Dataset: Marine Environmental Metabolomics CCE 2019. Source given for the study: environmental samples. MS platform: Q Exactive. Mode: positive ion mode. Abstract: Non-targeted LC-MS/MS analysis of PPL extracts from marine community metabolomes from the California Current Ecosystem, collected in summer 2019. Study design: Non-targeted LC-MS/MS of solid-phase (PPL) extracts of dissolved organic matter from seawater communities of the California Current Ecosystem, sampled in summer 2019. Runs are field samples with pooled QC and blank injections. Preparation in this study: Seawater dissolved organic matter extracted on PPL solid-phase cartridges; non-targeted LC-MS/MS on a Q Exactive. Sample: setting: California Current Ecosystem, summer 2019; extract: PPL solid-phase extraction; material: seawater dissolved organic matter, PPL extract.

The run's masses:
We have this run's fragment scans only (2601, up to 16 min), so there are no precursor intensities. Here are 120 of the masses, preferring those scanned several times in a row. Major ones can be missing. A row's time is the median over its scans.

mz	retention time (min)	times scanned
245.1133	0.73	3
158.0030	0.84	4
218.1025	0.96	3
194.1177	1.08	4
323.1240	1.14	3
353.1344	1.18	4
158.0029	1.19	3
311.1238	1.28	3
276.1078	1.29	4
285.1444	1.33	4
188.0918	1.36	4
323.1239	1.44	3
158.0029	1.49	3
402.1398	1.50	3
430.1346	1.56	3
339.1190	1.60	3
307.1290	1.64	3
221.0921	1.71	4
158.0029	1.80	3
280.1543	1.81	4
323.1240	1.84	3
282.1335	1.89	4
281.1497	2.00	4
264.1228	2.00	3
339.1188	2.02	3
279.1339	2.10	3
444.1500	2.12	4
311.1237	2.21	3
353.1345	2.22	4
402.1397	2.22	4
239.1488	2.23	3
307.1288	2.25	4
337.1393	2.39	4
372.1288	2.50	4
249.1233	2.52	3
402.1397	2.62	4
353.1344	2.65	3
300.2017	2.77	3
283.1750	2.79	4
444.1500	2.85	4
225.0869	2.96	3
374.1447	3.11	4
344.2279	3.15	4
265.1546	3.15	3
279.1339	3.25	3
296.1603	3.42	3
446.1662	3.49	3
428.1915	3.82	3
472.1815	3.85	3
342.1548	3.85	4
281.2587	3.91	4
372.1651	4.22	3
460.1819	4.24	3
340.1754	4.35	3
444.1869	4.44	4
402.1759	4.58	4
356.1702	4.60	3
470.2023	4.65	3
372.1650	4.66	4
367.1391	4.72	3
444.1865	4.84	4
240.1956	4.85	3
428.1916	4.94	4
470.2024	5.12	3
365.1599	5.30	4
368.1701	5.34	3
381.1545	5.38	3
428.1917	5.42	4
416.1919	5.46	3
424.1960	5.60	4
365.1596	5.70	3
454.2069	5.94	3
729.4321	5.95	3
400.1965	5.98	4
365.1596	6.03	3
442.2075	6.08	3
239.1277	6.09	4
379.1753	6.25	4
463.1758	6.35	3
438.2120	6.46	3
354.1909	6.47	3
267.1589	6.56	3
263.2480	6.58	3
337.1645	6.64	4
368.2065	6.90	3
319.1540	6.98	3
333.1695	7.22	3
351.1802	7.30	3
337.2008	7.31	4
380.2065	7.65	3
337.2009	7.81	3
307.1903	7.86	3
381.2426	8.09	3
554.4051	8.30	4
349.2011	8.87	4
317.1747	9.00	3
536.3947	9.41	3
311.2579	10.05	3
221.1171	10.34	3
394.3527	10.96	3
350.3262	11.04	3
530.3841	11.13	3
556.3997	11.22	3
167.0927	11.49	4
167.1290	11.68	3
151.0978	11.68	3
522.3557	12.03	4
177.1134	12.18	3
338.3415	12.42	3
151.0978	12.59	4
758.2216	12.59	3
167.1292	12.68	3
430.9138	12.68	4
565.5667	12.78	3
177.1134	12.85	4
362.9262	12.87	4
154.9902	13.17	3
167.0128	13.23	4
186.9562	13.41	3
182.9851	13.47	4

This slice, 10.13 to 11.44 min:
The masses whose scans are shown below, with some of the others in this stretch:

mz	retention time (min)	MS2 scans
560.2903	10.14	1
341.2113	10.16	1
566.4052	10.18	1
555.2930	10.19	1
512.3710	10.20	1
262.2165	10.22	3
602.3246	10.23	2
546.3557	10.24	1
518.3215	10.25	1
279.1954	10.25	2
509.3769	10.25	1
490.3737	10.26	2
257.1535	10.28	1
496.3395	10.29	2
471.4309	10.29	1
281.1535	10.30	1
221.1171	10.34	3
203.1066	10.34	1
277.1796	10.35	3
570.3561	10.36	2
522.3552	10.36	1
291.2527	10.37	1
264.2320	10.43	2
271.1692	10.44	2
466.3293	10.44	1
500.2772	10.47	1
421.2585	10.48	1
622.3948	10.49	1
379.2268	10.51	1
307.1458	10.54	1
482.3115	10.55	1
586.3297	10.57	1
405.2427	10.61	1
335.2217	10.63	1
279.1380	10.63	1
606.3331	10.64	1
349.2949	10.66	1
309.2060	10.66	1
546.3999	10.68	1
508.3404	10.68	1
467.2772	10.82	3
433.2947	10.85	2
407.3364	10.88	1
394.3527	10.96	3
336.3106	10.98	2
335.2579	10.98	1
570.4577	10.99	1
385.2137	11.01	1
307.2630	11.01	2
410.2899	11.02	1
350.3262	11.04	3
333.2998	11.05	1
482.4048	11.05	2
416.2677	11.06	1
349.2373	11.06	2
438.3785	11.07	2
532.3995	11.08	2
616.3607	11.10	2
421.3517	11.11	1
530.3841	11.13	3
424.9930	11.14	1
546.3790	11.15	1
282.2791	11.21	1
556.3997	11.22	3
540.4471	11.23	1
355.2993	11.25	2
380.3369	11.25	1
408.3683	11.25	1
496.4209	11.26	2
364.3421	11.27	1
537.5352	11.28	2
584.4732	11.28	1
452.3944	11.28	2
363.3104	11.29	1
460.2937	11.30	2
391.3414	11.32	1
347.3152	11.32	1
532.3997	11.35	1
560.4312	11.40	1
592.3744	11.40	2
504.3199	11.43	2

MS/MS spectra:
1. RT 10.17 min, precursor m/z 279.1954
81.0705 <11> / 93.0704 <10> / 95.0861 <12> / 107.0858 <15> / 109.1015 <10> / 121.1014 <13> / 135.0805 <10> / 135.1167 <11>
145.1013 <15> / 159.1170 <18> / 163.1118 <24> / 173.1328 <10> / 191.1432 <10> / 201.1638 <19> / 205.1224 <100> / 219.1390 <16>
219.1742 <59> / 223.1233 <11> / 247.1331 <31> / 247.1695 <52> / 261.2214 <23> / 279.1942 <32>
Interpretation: The ion is C17H27O3+. (p = 1.00).
Peaks: 81.0705 C6H9+ (loss of C11H18O3); 93.0704 C7H9+ (loss of C10H18O3); 95.0861 C7H11+ (loss of C10H16O3); 107.0858 C8H11+ (loss of C9H16O3); 109.1015 C8H13+ (loss of C9H14O3); 135.0805 C9H11O+ (loss of C8H16O2); 135.1167 C10H15+ (loss of C7H12O3); 159.1170 C12H15+ (loss of C5H12O3); 163.1118 C11H15O+ (loss of C6H12O2); 173.1328 C13H17+ (loss of C4H10O3); 191.1432 C13H19O+ (loss of C4H8O2); 201.1638 C15H21+ (loss of C2H6O3); 205.1224 C13H17O2+ (loss of C4H10O); 219.1390 C14H19O2+ (loss of C3H8O); 219.1742 C15H23O+ (loss of C2H4O2); 247.1695 C16H23O2+ (loss of CH4O); 279.1942 C17H27O3+ precursor

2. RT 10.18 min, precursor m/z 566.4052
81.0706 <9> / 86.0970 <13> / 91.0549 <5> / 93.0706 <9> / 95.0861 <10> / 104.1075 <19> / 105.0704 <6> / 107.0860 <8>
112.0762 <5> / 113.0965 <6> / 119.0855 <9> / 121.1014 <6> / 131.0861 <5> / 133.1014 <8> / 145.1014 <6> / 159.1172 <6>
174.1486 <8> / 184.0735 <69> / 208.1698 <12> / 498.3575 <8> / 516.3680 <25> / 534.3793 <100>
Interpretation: By mass alone: 159.1172 C12H15+, 131.0861 C10H11+, 119.0855 C9H11+, 113.0965 C7H13O+, 112.0762 C6H10NO+, 107.0860 C8H11+, 105.0704 C8H9+, 104.1075 C5H14NO+, 95.0861 C7H11+, 93.0706 C7H9+, 91.0549 C7H7+, 86.0970 C5H12N+, 81.0706 C6H9+.

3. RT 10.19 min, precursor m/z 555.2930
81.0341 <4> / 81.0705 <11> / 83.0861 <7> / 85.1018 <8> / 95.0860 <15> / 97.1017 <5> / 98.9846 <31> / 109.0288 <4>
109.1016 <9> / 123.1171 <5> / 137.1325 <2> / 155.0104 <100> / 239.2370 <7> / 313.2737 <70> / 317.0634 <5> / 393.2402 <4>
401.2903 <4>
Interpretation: Probably LPI 16:0, C25H49O12P, as [M+H-H2O]+. (p = 0.83).
Peaks: 81.0705 C6H9+; 83.0861 C6H11+; 85.1018 C6H13+; 95.0860 C7H11+; 97.1017 C7H13+; 98.9846 H4O4P+; 109.0288 C6H5O2+; 109.1016 C8H13+; 123.1171 C9H15+; 155.0104 C3H8O5P+; 239.2370 C16H31O+; 317.0634 C9H18O10P+; 393.2402 C19H38O6P+ (loss of C6H10O5)

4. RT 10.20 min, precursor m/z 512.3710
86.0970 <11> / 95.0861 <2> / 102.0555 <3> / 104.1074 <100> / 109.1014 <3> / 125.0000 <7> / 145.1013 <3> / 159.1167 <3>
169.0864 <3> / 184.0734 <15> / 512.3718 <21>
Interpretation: The ion is C25H55NO7P+. (p = 0.96).
Peaks: 86.0970 C5H12N+; 104.1074 C5H14NO+; 125.0000 C2H6O4P+; 184.0734 C5H15NO4P+; 512.3718 C25H55NO7P+ precursor

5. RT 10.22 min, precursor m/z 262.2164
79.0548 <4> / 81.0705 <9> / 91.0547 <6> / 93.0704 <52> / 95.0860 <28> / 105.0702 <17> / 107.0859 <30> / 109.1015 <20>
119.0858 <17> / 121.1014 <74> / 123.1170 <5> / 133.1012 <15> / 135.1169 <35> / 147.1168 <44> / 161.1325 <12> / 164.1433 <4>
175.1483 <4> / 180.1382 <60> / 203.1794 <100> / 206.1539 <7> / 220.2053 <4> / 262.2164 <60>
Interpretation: The ion is C17H28NO+. (p = 0.98).
Peaks: 79.0548 C6H7+ (loss of C11H21NO); 81.0705 C6H9+ (loss of C11H19NO); 91.0547 C7H7+ (loss of C10H21NO); 93.0704 C7H9+ (loss of C10H19NO); 95.0860 C7H11+ (loss of C10H17NO); 105.0702 C8H9+ (loss of C9H19NO); 107.0859 C8H11+ (loss of C9H17NO); 109.1015 C8H13+ (loss of C9H15NO); 119.0858 C9H11+ (loss of C8H17NO); 123.1170 C9H15+ (loss of C8H13NO); 135.1169 C10H15+ (loss of C7H13NO); 147.1168 C11H15+ (loss of C6H13NO); 161.1325 C12H17+ (loss of C5H11NO); 175.1483 C13H19+ (loss of C4H9NO); 180.1382 C11H18NO+ (loss of C6H10); 203.1794 C15H23+ (loss of C2H5NO); 206.1539 C13H20NO+ (loss of C4H8); 262.2164 C17H28NO+ precursor

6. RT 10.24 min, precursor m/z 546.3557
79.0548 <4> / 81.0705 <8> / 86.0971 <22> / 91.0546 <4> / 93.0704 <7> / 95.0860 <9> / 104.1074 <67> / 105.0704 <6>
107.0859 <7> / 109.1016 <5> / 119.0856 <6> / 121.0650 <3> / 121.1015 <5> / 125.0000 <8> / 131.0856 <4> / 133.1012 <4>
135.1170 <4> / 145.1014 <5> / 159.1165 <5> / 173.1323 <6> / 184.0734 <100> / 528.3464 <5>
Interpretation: [M+H]+ of LPC 20:3, C28H52NO7P (rule-based lipid annotation). Double-bond position and branching are not determined.
Peaks: 79.0548 C6H7+; 81.0705 C6H9+; 86.0971 C5H12N+; 93.0704 C7H9+; 95.0860 C7H11+; 104.1074 C5H14NO+; 105.0704 C8H9+; 107.0859 C8H11+; 109.1016 C8H13+; 119.0856 C9H11+; 125.0000 C2H6O4P+; 131.0856 C10H11+; 159.1165 C12H15+; 173.1323 C13H17+; 184.0734 C5H15NO4P+; 528.3464 C28H51NO6P+ (loss of H2O)

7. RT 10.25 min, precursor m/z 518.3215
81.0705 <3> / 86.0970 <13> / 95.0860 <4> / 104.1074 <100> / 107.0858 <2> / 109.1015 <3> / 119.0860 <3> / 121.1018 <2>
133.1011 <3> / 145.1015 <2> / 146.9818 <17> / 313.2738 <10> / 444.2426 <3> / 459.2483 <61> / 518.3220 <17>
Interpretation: [M+Na]+ of LPC 16:0, C24H50NO7P; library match, given at the level the spectrum supports. Belongs to lysophosphatidylcholine.
Peaks: 81.0705 C6H9+; 86.0970 C5H12N+; 95.0860 C7H11+; 104.1074 C5H14NO+; 109.1015 C8H13+; 146.9818 C2H5NaO4P+; 313.2738 C19H37O3+; 459.2483 C21H41NaO7P+ (loss of C3H9N); 518.3220 C24H50NNaO7P+ precursor

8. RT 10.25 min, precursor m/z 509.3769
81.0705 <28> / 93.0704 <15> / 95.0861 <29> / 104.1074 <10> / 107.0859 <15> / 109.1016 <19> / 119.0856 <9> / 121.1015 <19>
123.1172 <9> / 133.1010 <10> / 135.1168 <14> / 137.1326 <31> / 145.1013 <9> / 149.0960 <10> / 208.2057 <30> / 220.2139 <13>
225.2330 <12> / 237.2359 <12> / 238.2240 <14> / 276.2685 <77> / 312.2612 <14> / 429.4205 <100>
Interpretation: Ion C29H53N2O3S+, likely [M+H]+ of C29H52N2O3S; structure open. (p = 0.73).
Peaks: 81.0705 C6H9+; 93.0704 C7H9+; 95.0861 C7H11+; 104.1074 C5H14NO+; 107.0859 C8H11+; 109.1016 C8H13+; 119.0856 C9H11+; 123.1172 C9H15+; 135.1168 C10H15+; 137.1326 C10H17+; 149.0960 C10H13O+; 208.2057 C14H26N+; 225.2330 C14H29N2+; 276.2685 C19H34N+; 429.4205 C29H53N2+ (loss of SO3)

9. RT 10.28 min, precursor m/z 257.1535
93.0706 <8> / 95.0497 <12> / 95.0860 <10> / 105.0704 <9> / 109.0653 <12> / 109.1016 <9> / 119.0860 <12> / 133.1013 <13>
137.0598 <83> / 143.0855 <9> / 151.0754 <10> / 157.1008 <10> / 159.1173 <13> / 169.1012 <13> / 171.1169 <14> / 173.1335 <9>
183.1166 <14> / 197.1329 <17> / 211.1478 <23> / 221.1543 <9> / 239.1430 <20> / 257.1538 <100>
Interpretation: The ion is C17H21O2+. (p = 0.99).
Peaks: 93.0706 C7H9+ (loss of C10H12O2); 95.0497 C6H7O+ (loss of C11H14O); 95.0860 C7H11+ (loss of C10H10O2); 105.0704 C8H9+ (loss of C9H12O2); 109.0653 C7H9O+ (loss of C10H12O); 109.1016 C8H13+ (loss of C9H8O2); 119.0860 C9H11+ (loss of C8H10O2); 137.0598 C8H9O2+ (loss of C9H12); 143.0855 C11H11+ (loss of C6H10O2); 151.0754 C9H11O2+ (loss of C8H10); 157.1008 C12H13+ (loss of C5H8O2); 159.1173 C12H15+ (loss of C5H6O2); 169.1012 C13H13+ (loss of C4H8O2); 171.1169 C13H15+ (loss of C4H6O2); 173.1335 C13H17+ (loss of C4H4O2); 183.1166 C14H15+ (loss of C3H6O2); 197.1329 C15H17+ (loss of C2H4O2); 211.1478 C16H19+ (loss of CH2O2); 239.1430 C17H19O+ (loss of H2O); 257.1538 C17H21O2+ precursor

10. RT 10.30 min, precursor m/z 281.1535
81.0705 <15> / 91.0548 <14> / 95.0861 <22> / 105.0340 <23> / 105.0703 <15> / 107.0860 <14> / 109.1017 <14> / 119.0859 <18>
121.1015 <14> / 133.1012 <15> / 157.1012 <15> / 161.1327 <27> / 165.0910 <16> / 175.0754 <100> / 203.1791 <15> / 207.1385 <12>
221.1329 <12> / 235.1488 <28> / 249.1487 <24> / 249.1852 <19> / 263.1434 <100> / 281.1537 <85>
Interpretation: The ion is C19H21O2+. (p = 0.99).
Peaks: 81.0705 C6H9+; 91.0548 C7H7+ (loss of C12H14O2); 95.0861 C7H11+ (loss of C12H10O2); 105.0340 C7H5O+ (loss of C12H16O); 105.0703 C8H9+ (loss of C11H12O2); 107.0860 C8H11+ (loss of C11H10O2); 109.1017 C8H13+ (loss of C11H8O2); 119.0859 C9H11+ (loss of C10H10O2); 157.1012 C12H13+ (loss of C7H8O2); 161.1327 C12H17+ (loss of C7H4O2); 165.0910 C10H13O2+ (loss of C9H8); 175.0754 C11H11O2+ (loss of C8H10); 221.1329 C17H17+ (loss of C2H4O2); 235.1488 C18H19+ (loss of CH2O2); 263.1434 C19H19O+ (loss of H2O); 281.1537 C19H21O2+ precursor

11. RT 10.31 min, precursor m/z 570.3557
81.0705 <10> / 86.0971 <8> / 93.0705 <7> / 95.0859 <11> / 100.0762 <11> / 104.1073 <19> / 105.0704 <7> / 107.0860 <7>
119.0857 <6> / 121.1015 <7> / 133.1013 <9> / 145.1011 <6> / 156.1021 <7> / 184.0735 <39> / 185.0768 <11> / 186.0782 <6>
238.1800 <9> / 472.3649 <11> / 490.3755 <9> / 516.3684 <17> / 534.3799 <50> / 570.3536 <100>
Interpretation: Level 3: LPC 22:5 | C30H52NO7P | [M+H]+.
Peaks: 81.0705 C6H9+; 86.0971 C5H12N+; 93.0705 C7H9+; 95.0859 C7H11+; 100.0762 C5H10NO+; 104.1073 C5H14NO+; 105.0704 C8H9+; 107.0860 C8H11+; 119.0857 C9H11+; 156.1021 C8H14NO2+; 184.0735 C5H15NO4P+; 238.1800 C14H24NO2+; 570.3536 C30H53NO7P+ precursor

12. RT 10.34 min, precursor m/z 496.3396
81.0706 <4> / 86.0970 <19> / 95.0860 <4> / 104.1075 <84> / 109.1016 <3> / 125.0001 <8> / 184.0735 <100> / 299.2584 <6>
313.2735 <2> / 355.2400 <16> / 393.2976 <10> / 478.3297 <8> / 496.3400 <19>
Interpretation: Appears at about the same time as scan 7, and together they fit one molecule, C24H50NO7P, as [M+Na]+ there and [M+H]+ here. Level 3: LPC 16:0 | C24H50NO7P | [M+H]+.
Peaks: 86.0970 C5H12N+; 95.0860 C7H11+; 104.1075 C5H14NO+; 125.0001 C2H6O4P+; 184.0735 C5H15NO4P+; 299.2584 C18H35O3+ (loss of C6H16NO4P); 478.3297 C24H49NO6P+ (loss of H2O); 496.3400 C24H51NO7P+ precursor

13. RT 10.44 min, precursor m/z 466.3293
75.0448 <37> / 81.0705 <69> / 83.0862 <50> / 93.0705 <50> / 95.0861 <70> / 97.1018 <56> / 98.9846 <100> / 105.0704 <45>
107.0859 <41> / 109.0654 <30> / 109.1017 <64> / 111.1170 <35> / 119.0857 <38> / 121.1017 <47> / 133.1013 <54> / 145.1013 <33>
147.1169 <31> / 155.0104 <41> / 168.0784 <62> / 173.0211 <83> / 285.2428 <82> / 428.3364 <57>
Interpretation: Ion C23H49NO6P+, likely [M+H]+ of C23H48NO6P; structure open. A better scan would help confirm this. (p = 0.87).
Peaks: 75.0448 C3H7O2+; 81.0705 C6H9+; 83.0862 C6H11+; 93.0705 C7H9+; 95.0861 C7H11+; 97.1018 C7H13+; 98.9846 H4O4P+; 105.0704 C8H9+; 107.0859 C8H11+; 109.0654 C7H9O+; 109.1017 C8H13+; 111.1170 C8H15+; 119.0857 C9H11+; 147.1169 C11H15+; 155.0104 C3H8O5P+; 168.0784 C5H15NO3P+; 173.0211 C3H10O6P+; 285.2428 C17H33O3+ (loss of C6H16NO3P)

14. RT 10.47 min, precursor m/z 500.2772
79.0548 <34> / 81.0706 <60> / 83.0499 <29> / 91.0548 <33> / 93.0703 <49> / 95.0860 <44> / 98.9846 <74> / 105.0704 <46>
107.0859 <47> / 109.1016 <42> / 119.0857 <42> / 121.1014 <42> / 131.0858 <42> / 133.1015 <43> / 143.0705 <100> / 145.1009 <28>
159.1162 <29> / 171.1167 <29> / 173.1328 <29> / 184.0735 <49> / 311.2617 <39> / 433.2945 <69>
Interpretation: Ion C25H43NO7P+, likely [M+H]+ of C25H42NO7P; structure open. (p = 0.84).
Peaks: 79.0548 C6H7+; 81.0706 C6H9+; 83.0499 C5H7O+; 91.0548 C7H7+; 93.0703 C7H9+; 95.0860 C7H11+; 98.9846 H4O4P+; 105.0704 C8H9+; 107.0859 C8H11+; 109.1016 C8H13+; 119.0857 C9H11+; 131.0858 C10H11+; 143.0705 C7H11O3+; 171.1167 C13H15+; 173.1328 C13H17+; 184.0735 C5H15NO4P+; 311.2617 C22H33N+•

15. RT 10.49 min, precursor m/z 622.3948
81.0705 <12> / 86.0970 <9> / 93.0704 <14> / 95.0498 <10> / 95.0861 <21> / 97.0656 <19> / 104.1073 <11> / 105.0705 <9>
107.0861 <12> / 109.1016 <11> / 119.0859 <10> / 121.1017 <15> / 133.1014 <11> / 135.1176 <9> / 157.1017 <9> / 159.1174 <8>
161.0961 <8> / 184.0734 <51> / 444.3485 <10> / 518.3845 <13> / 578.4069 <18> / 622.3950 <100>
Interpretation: Ranked ion formulas (unconfirmed): C34H56NO9+, score 0.80. Assuming C34H56NO9+: fragment formulas: 578.4069 C33H56NO7+, 518.3845 C31H52NO5+, 444.3485 C28H46NO3+, 161.0961 C11H13O+, 159.1174 C12H15+, 157.1017 C12H13+, 135.1176 C10H15+, 119.0859 C9H11+, 109.1016 C8H13+, 107.0861 C8H11+, 105.0705 C8H9+, 97.0656 C6H9O+, 95.0861 C7H11+, 95.0498 C6H7O+, 93.0704 C7H9+, 81.0705 C6H9+. Losses from the precursor: CO2 to 578.4069.

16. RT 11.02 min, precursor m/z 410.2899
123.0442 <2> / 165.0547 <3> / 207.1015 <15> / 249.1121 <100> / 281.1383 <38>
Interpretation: Best ion formula, uncertain: C23H40NO5+. A better scan would help confirm this. Some main peaks are unassigned, so the spectrum may be mixed.

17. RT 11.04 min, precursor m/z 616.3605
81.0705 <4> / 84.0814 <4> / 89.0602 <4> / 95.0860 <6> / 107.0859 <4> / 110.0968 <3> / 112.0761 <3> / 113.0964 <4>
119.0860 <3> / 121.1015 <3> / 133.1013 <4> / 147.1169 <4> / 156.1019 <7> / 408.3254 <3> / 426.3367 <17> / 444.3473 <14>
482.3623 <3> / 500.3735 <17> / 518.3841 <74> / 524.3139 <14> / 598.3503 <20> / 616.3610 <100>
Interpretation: Ranked ion formulas (unconfirmed): C31H55NO9P+, score 0.90. The first would be C31H54NO9P as [M+H]+. Assuming C31H55NO9P+: fragment formulas: 524.3139 C28H47NO6P+, 518.3841 C31H52NO5+, 444.3473 C28H46NO3+, 408.3254 C21H47NO4P+, 156.1019 C8H14NO2+, 147.1169 C11H15+, 119.0860 C9H11+, 113.0964 C7H13O+, 112.0761 C6H10NO+, 110.0968 C7H12N+, 107.0859 C8H11+, 95.0860 C7H11+, 84.0814 C5H10N+, 81.0705 C6H9+. Losses from the precursor: H3PO4 to 518.3841.

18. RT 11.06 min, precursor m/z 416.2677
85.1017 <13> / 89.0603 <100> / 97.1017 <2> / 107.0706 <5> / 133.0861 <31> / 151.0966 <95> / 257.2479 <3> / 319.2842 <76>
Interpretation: [M+NH4]+ of C18H38O7S; probably 2-[2-(2-dodecoxyethoxy)ethoxy]ethyl hydrogen sulfate, CCCCCCCCCCCCOCCOCCOCCOS(=O)(=O)O or a near isomer. (p = 0.70). Likely class: Organic sulfuric acids and derivatives.
Peaks: 85.1017 C6H13+; 89.0603 C4H9O2+; 107.0706 C4H11O3+; 151.0966 C6H15O4+

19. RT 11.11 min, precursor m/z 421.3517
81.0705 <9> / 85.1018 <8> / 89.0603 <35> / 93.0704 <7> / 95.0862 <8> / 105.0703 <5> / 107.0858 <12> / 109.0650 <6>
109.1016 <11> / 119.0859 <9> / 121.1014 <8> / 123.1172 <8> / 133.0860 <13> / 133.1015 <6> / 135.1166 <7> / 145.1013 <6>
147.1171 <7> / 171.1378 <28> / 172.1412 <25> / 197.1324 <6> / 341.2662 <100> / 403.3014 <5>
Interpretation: Best ion formula, uncertain: C23H49O6+.

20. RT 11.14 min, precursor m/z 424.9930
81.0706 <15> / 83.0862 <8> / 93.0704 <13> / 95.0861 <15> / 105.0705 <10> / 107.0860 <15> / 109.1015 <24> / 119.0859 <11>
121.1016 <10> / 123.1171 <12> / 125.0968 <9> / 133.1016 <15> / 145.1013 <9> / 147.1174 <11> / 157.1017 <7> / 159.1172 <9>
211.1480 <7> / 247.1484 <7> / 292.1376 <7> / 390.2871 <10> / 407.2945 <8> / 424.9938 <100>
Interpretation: Ranked ion formulas (unconfirmed): C22H15BrClO2+, score 0.35; C17H16BrCl2N4+, score 0.11. By mass alone: 159.1172 C12H15+, 157.1017 C12H13+, 147.1174 C11H15+, 125.0968 C8H13O+, 123.1171 C9H15+, 119.0859 C9H11+, 109.1015 C8H13+, 107.0860 C8H11+, 105.0705 C8H9+, 95.0861 C7H11+, 93.0704 C7H9+, 83.0862 C6H11+, 81.0706 C6H9+.

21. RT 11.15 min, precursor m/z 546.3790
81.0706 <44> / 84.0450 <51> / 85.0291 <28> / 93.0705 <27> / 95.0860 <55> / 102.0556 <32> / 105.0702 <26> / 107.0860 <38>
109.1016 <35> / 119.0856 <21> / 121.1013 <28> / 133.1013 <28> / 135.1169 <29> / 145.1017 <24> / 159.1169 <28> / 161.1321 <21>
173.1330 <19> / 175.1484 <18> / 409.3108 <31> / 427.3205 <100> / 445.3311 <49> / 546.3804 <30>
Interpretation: The ion is C32H52NO6+. (p = 0.98).
Peaks: 81.0706 C6H9+; 84.0450 C4H6NO+; 85.0291 C4H5O2+; 93.0705 C7H9+; 95.0860 C7H11+; 102.0556 C4H8NO2+; 105.0702 C8H9+; 107.0860 C8H11+; 109.1016 C8H13+; 119.0856 C9H11+; 135.1169 C10H15+; 159.1169 C12H15+; 161.1321 C12H17+; 173.1330 C13H17+; 175.1484 C13H19+; 409.3108 C28H41O2+ (loss of C4H11NO4); 546.3804 C32H52NO6+ precursor

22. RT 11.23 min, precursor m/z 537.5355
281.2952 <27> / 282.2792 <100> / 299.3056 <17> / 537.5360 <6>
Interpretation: [M+H]+ of C34H68N2O2; probably N-[2-(hexadecanoylamino)ethyl]hexadecanamide, CCCCCCCCCCCCCCCC(=O)NCCNC(=O)CCCCCCCCCCCCCCC or a near isomer. (p = 0.73).
Peaks: 281.2952 C18H37N2+; 282.2792 C18H36NO+; 299.3056 C18H39N2O+; 537.5360 C34H69N2O2+ precursor

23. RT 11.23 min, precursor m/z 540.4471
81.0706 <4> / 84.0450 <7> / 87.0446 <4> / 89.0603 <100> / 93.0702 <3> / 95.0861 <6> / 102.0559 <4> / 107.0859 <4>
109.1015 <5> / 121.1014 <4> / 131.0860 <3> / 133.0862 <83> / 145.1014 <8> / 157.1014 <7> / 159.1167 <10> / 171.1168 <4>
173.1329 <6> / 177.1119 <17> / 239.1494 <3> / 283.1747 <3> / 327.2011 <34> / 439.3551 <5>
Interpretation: [M+NH4]+ of C28H58O8; a weak lead is CCCCCCCCCCCCCCOCCOCCOCCOCCOCCOCCOCCO or something close to it. (p = 0.57). Likely class: Organooxygen compounds.
Peaks: 81.0706 C6H9+; 95.0861 C7H11+; 107.0859 C8H11+; 109.1015 C8H13+; 157.1014 C12H13+; 159.1167 C12H15+; 173.1329 C13H17+

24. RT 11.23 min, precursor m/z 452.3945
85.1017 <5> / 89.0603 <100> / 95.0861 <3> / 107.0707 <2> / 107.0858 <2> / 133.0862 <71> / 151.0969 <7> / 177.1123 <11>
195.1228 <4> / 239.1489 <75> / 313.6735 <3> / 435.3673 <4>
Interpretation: [M+NH4]+ of C24H50O6; probably CCCCCCCCCCCCCCOCCOCCOCCOCCOCCO or a near isomer. (p = 0.74). Likely class: Organooxygen compounds.
Peaks: 85.1017 C6H13+; 151.0969 C6H15O4+; 195.1228 C8H19O5+; 239.1489 C10H23O6+

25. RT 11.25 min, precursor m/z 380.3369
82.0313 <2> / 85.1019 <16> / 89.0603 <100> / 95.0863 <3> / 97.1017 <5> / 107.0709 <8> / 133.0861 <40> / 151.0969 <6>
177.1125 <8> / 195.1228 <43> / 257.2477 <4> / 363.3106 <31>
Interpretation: [M+NH4]+ of C20H42O5; probably 3,6,9,12-Tetraoxatetracosan-1-ol, CCCCCCCCCCCCOCCOCCOCCOCCO or a near isomer. (p = 0.83).
Peaks: 85.1019 C6H13+; 97.1017 C7H13+; 107.0709 C4H11O3+; 151.0969 C6H15O4+; 195.1228 C8H19O5+ (loss of C12H27N); 363.3106 C20H43O5+ (loss of NH3)

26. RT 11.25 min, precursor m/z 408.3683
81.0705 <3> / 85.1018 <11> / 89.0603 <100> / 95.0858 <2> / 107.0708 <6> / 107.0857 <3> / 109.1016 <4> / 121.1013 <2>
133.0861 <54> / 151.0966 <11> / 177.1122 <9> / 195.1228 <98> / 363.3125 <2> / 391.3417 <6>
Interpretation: [M+NH4]+ of C22H46O5; a weak lead is 2-[2-[2-(2-tetradecoxyethoxy)ethoxy]ethoxy]ethanol, CCCCCCCCCCCCCCOCCOCCOCCOCCO or something close to it. (p = 0.63). Likely class: Organooxygen compounds.
Peaks: 85.1018 C6H13+; 107.0708 C4H11O3+; 151.0966 C6H15O4+; 195.1228 C8H19O5+

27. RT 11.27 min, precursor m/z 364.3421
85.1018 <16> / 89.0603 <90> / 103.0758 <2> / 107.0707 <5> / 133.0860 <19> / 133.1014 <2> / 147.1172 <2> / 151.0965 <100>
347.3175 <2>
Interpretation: [M+NH4]+ of C20H42O4; a weak lead is 2-[2-(2-tetradecoxyethoxy)ethoxy]ethanol, CCCCCCCCCCCCCCOCCOCCOCCO or something close to it. (p = 0.61). Likely class: Organooxygen compounds.
Peaks: 85.1018 C6H13+; 107.0707 C4H11O3+; 151.0965 C6H15O4+

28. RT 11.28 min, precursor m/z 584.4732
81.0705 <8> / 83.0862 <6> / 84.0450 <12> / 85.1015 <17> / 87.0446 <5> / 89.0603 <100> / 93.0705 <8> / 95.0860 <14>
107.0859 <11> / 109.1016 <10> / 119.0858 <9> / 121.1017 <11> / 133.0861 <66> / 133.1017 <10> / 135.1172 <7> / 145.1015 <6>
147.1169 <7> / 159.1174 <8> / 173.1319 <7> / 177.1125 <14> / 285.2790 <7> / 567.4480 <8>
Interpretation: [M+NH4]+ of C30H62O9; a weak lead is CCCCCCCCCCCCCCOCCOCCOCCOCCOCCOCCOCCOCCO or something close to it. (p = 0.53). Likely class: Organooxygen compounds. A better scan would help confirm this.
Peaks: 81.0705 C6H9+; 83.0862 C6H11+; 85.1015 C6H13+; 87.0446 C4H7O2+; 89.0603 C4H9O2+; 93.0705 C7H9+; 95.0860 C7H11+; 107.0859 C8H11+; 109.1016 C8H13+; 119.0858 C9H11+; 135.1172 C10H15+; 147.1169 C11H15+; 159.1174 C12H15+; 177.1125 C8H17O4+; 285.2790 C18H37O2+; 567.4480 C30H63O9+ (loss of NH3)

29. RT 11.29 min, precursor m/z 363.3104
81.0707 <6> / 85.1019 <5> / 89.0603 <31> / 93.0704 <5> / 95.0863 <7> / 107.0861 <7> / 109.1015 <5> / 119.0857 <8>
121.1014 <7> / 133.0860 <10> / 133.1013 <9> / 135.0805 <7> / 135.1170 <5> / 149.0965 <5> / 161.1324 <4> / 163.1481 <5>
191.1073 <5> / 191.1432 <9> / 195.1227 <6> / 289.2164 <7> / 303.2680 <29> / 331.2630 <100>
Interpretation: Comes out with scan 25, and the two masses fit one molecule, C20H42O5, as [M+NH4]+ there and [M+H]+ here. That would make the ion C20H43O5+.

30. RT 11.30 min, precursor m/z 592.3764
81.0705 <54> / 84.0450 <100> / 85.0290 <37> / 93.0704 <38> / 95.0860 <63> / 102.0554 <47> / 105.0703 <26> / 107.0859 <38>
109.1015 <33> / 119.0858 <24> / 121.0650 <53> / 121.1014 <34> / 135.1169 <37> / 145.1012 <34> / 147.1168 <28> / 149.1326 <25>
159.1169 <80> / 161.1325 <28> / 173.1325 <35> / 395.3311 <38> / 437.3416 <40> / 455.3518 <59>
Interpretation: Ranked ion formulas (unconfirmed): C33H55NO6P+, score 0.55. Assuming C33H55NO6P+: peaks explained: 395.3311 C28H43O+, 173.1325 C13H17+, 161.1325 C12H17+, 159.1169 C12H15+, 149.1326 C11H17+, 147.1168 C11H15+, 135.1169 C10H15+, 121.0650 C8H9O+, 119.0858 C9H11+, 109.1015 C8H13+, 107.0859 C8H11+, 105.0703 C8H9+, 102.0554 C4H8NO2+, 95.0860 C7H11+, 93.0704 C7H9+, 85.0290 C4H5O2+, 84.0450 C4H6NO+, 81.0705 C6H9+.

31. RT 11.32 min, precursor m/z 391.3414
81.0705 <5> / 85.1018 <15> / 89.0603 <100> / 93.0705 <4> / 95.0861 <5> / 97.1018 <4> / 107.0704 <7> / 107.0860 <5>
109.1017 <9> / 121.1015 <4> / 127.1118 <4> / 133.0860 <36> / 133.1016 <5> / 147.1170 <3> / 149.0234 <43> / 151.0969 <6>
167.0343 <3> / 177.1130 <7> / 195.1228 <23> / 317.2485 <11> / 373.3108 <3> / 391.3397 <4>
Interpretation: Appears at about the same time as scan 26, and together they fit one molecule, C22H46O5, as [M+NH4]+ there and [M+H]+ here. [M+H]+ of C22H46O5; a weak lead is 2-[2-[2-(2-tetradecoxyethoxy)ethoxy]ethoxy]ethanol, CCCCCCCCCCCCCCOCCOCCOCCOCCO or something close to it. (p = 0.68). Likely class: Organooxygen compounds.
Peaks: 81.0705 C6H9+; 85.1018 C6H13+; 95.0861 C7H11+; 97.1018 C7H13+; 107.0704 C4H11O3+; 107.0860 C8H11+; 109.1017 C8H13+; 151.0969 C6H15O4+; 195.1228 C8H19O5+ (loss of C14H28); 391.3397 C22H47O5+ precursor

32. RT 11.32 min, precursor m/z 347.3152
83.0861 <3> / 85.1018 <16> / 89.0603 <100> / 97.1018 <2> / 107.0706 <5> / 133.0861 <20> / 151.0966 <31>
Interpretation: Appears at about the same time as scan 27, and the two masses fit one molecule, C20H42O4, as [M+NH4]+ there and [M+H]+ here. [M+H]+ of C20H42O4; probably 2-[2-(2-tetradecoxyethoxy)ethoxy]ethanol, CCCCCCCCCCCCCCOCCOCCOCCO or a near isomer. (p = 0.72). Likely class: Organooxygen compounds.
Peaks: 85.1018 C6H13+; 107.0706 C4H11O3+; 151.0966 C6H15O4+ (loss of C14H28)

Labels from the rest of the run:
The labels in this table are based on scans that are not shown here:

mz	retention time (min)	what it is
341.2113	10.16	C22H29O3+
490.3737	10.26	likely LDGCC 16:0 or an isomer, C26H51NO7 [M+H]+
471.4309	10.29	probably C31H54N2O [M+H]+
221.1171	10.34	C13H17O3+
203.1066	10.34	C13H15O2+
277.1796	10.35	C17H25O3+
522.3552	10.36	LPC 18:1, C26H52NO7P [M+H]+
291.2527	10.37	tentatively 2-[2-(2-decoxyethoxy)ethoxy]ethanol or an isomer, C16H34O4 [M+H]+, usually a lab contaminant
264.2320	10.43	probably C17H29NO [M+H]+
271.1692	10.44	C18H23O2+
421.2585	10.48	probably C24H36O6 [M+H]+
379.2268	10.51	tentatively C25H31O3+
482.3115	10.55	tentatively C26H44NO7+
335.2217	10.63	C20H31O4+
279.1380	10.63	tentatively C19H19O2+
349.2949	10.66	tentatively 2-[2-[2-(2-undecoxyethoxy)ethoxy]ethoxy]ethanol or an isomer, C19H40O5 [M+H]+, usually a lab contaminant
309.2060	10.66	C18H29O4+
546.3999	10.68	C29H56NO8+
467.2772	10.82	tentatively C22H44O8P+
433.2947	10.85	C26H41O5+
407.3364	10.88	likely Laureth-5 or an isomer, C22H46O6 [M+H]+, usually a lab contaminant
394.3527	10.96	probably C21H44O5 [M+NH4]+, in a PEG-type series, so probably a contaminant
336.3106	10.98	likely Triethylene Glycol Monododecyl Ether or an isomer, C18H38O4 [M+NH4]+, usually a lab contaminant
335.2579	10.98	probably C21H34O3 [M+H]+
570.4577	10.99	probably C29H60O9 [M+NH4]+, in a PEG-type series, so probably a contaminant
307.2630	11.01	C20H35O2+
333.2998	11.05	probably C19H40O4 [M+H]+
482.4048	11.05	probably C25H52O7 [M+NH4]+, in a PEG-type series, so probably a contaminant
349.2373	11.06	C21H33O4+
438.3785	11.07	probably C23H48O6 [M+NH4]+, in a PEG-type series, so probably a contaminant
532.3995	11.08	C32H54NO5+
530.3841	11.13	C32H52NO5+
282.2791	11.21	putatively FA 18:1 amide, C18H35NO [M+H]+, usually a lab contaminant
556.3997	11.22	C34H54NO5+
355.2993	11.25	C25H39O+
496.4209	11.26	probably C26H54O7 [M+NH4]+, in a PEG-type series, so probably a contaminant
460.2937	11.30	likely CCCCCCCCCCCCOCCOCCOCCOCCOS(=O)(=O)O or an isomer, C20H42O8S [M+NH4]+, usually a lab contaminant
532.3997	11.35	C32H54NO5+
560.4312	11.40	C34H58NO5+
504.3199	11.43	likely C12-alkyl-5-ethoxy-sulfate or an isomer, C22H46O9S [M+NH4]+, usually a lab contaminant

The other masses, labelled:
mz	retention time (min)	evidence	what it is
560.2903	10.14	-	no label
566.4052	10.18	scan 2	no label
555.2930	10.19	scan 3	likely LPI 16:0, C25H49O12P [M+H-H2O]+
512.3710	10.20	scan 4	C25H55NO7P+
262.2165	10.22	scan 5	C17H28NO+
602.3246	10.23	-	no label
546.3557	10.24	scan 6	LPC 20:3, C28H52NO7P [M+H]+
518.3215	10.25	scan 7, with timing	probably [M+Na]+ of the molecule that gives 496.3395 (LPC 16:0)
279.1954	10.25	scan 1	C17H27O3+
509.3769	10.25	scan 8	probably C29H52N2O3S [M+H]+
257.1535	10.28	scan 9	C17H21O2+
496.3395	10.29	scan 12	LPC 16:0, C24H50NO7P [M+H]+
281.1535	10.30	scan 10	C19H21O2+
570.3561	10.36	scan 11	LPC 22:5, C30H52NO7P [M+H]+
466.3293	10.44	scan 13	probably C23H48NO6P [M+H]+
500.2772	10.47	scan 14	probably C25H42NO7P [M+H]+
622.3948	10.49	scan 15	no label
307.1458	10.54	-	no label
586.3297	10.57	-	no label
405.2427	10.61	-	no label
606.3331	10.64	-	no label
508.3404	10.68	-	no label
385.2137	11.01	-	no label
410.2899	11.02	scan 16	tentatively C23H40NO5+ (the spectrum may be mixed)
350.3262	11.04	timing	probably [M+NH4]+ of the molecule that gives 333.2998 (C19H40O4)
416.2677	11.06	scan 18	likely 2-[2-(2-dodecoxyethoxy)ethoxy]ethyl hydrogen sulfate or an isomer, C18H38O7S [M+NH4]+, usually a lab contaminant
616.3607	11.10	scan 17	no label
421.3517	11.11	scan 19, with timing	probably [M+H]+ of the molecule that gives 438.3785 (C23H48O6), in a PEG-type series, so probably a contaminant
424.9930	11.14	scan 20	no label
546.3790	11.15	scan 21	C32H52NO6+
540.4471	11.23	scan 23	tentatively CCCCCCCCCCCCCCOCCOCCOCCOCCOCCOCCOCCO or an isomer, C28H58O8 [M+NH4]+, usually a lab contaminant
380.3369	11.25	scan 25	likely 3,6,9,12-Tetraoxatetracosan-1-ol or an isomer, C20H42O5 [M+NH4]+, usually a lab contaminant
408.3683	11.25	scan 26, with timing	probably [M+NH4]+ of the molecule that gives 391.3414 (C22H46O5), usually a lab contaminant
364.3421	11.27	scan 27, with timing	probably [M+NH4]+ of the molecule that gives 347.3152 (likely 2-[2-(2-tetradecoxyethoxy)ethoxy]ethanol or an isomer), usually a lab contaminant
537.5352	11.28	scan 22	likely N-[2-(hexadecanoylamino)ethyl]hexadecanamide or an isomer, C34H68N2O2 [M+H]+, usually a lab contaminant
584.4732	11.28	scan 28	tentatively CCCCCCCCCCCCCCOCCOCCOCCOCCOCCOCCOCCOCCO or an isomer, C30H62O9 [M+NH4]+, usually a lab contaminant
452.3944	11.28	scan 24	likely CCCCCCCCCCCCCCOCCOCCOCCOCCOCCO or an isomer, C24H50O6 [M+NH4]+, usually a lab contaminant
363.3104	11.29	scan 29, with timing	probably [M+H]+ of the molecule that gives 380.3369 (likely 3,6,9,12-Tetraoxatetracosan-1-ol or an isomer), usually a lab contaminant
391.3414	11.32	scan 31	tentatively 2-[2-[2-(2-tetradecoxyethoxy)ethoxy]ethoxy]ethanol or an isomer, C22H46O5 [M+H]+, usually a lab contaminant
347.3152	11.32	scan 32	likely 2-[2-(2-tetradecoxyethoxy)ethoxy]ethanol or an isomer, C20H42O4 [M+H]+, usually a lab contaminant
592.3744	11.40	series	probably an ethoxylated polymer, in a series 44.026 Da apart in neutral mass

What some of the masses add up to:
- At 10.29 min, 2 masses probably come from one molecule, LPC 16:0 (C24H50NO7P): 496.3395 [M+H]+ and 518.3215 [M+Na]+.
- At 11.05 min, 2 masses probably come from one molecule, C19H40O4: 333.2998 [M+H]+ and 350.3262 [M+NH4]+.
- At 11.07 min, 2 masses probably come from one molecule, C23H48O6, in a PEG-type series, so probably a contaminant: 438.3785 [M+NH4]+ and 421.3517 [M+H]+.
- At 11.25 min, 2 masses probably come from one molecule, likely 3,6,9,12-Tetraoxatetracosan-1-ol or an isomer (C20H42O5), usually a lab contaminant: 380.3369 [M+NH4]+ and 363.3104 [M+H]+.
- At 11.32 min, 2 masses probably come from one molecule, tentatively 2-[2-[2-(2-tetradecoxyethoxy)ethoxy]ethoxy]ethanol or an isomer (C22H46O5), usually a lab contaminant: 391.3414 [M+H]+ and 408.3683 [M+NH4]+.
- At 11.32 min, 2 masses probably come from one molecule, likely 2-[2-(2-tetradecoxyethoxy)ethoxy]ethanol or an isomer (C20H42O4), usually a lab contaminant: 347.3152 [M+H]+ and 364.3421 [M+NH4]+.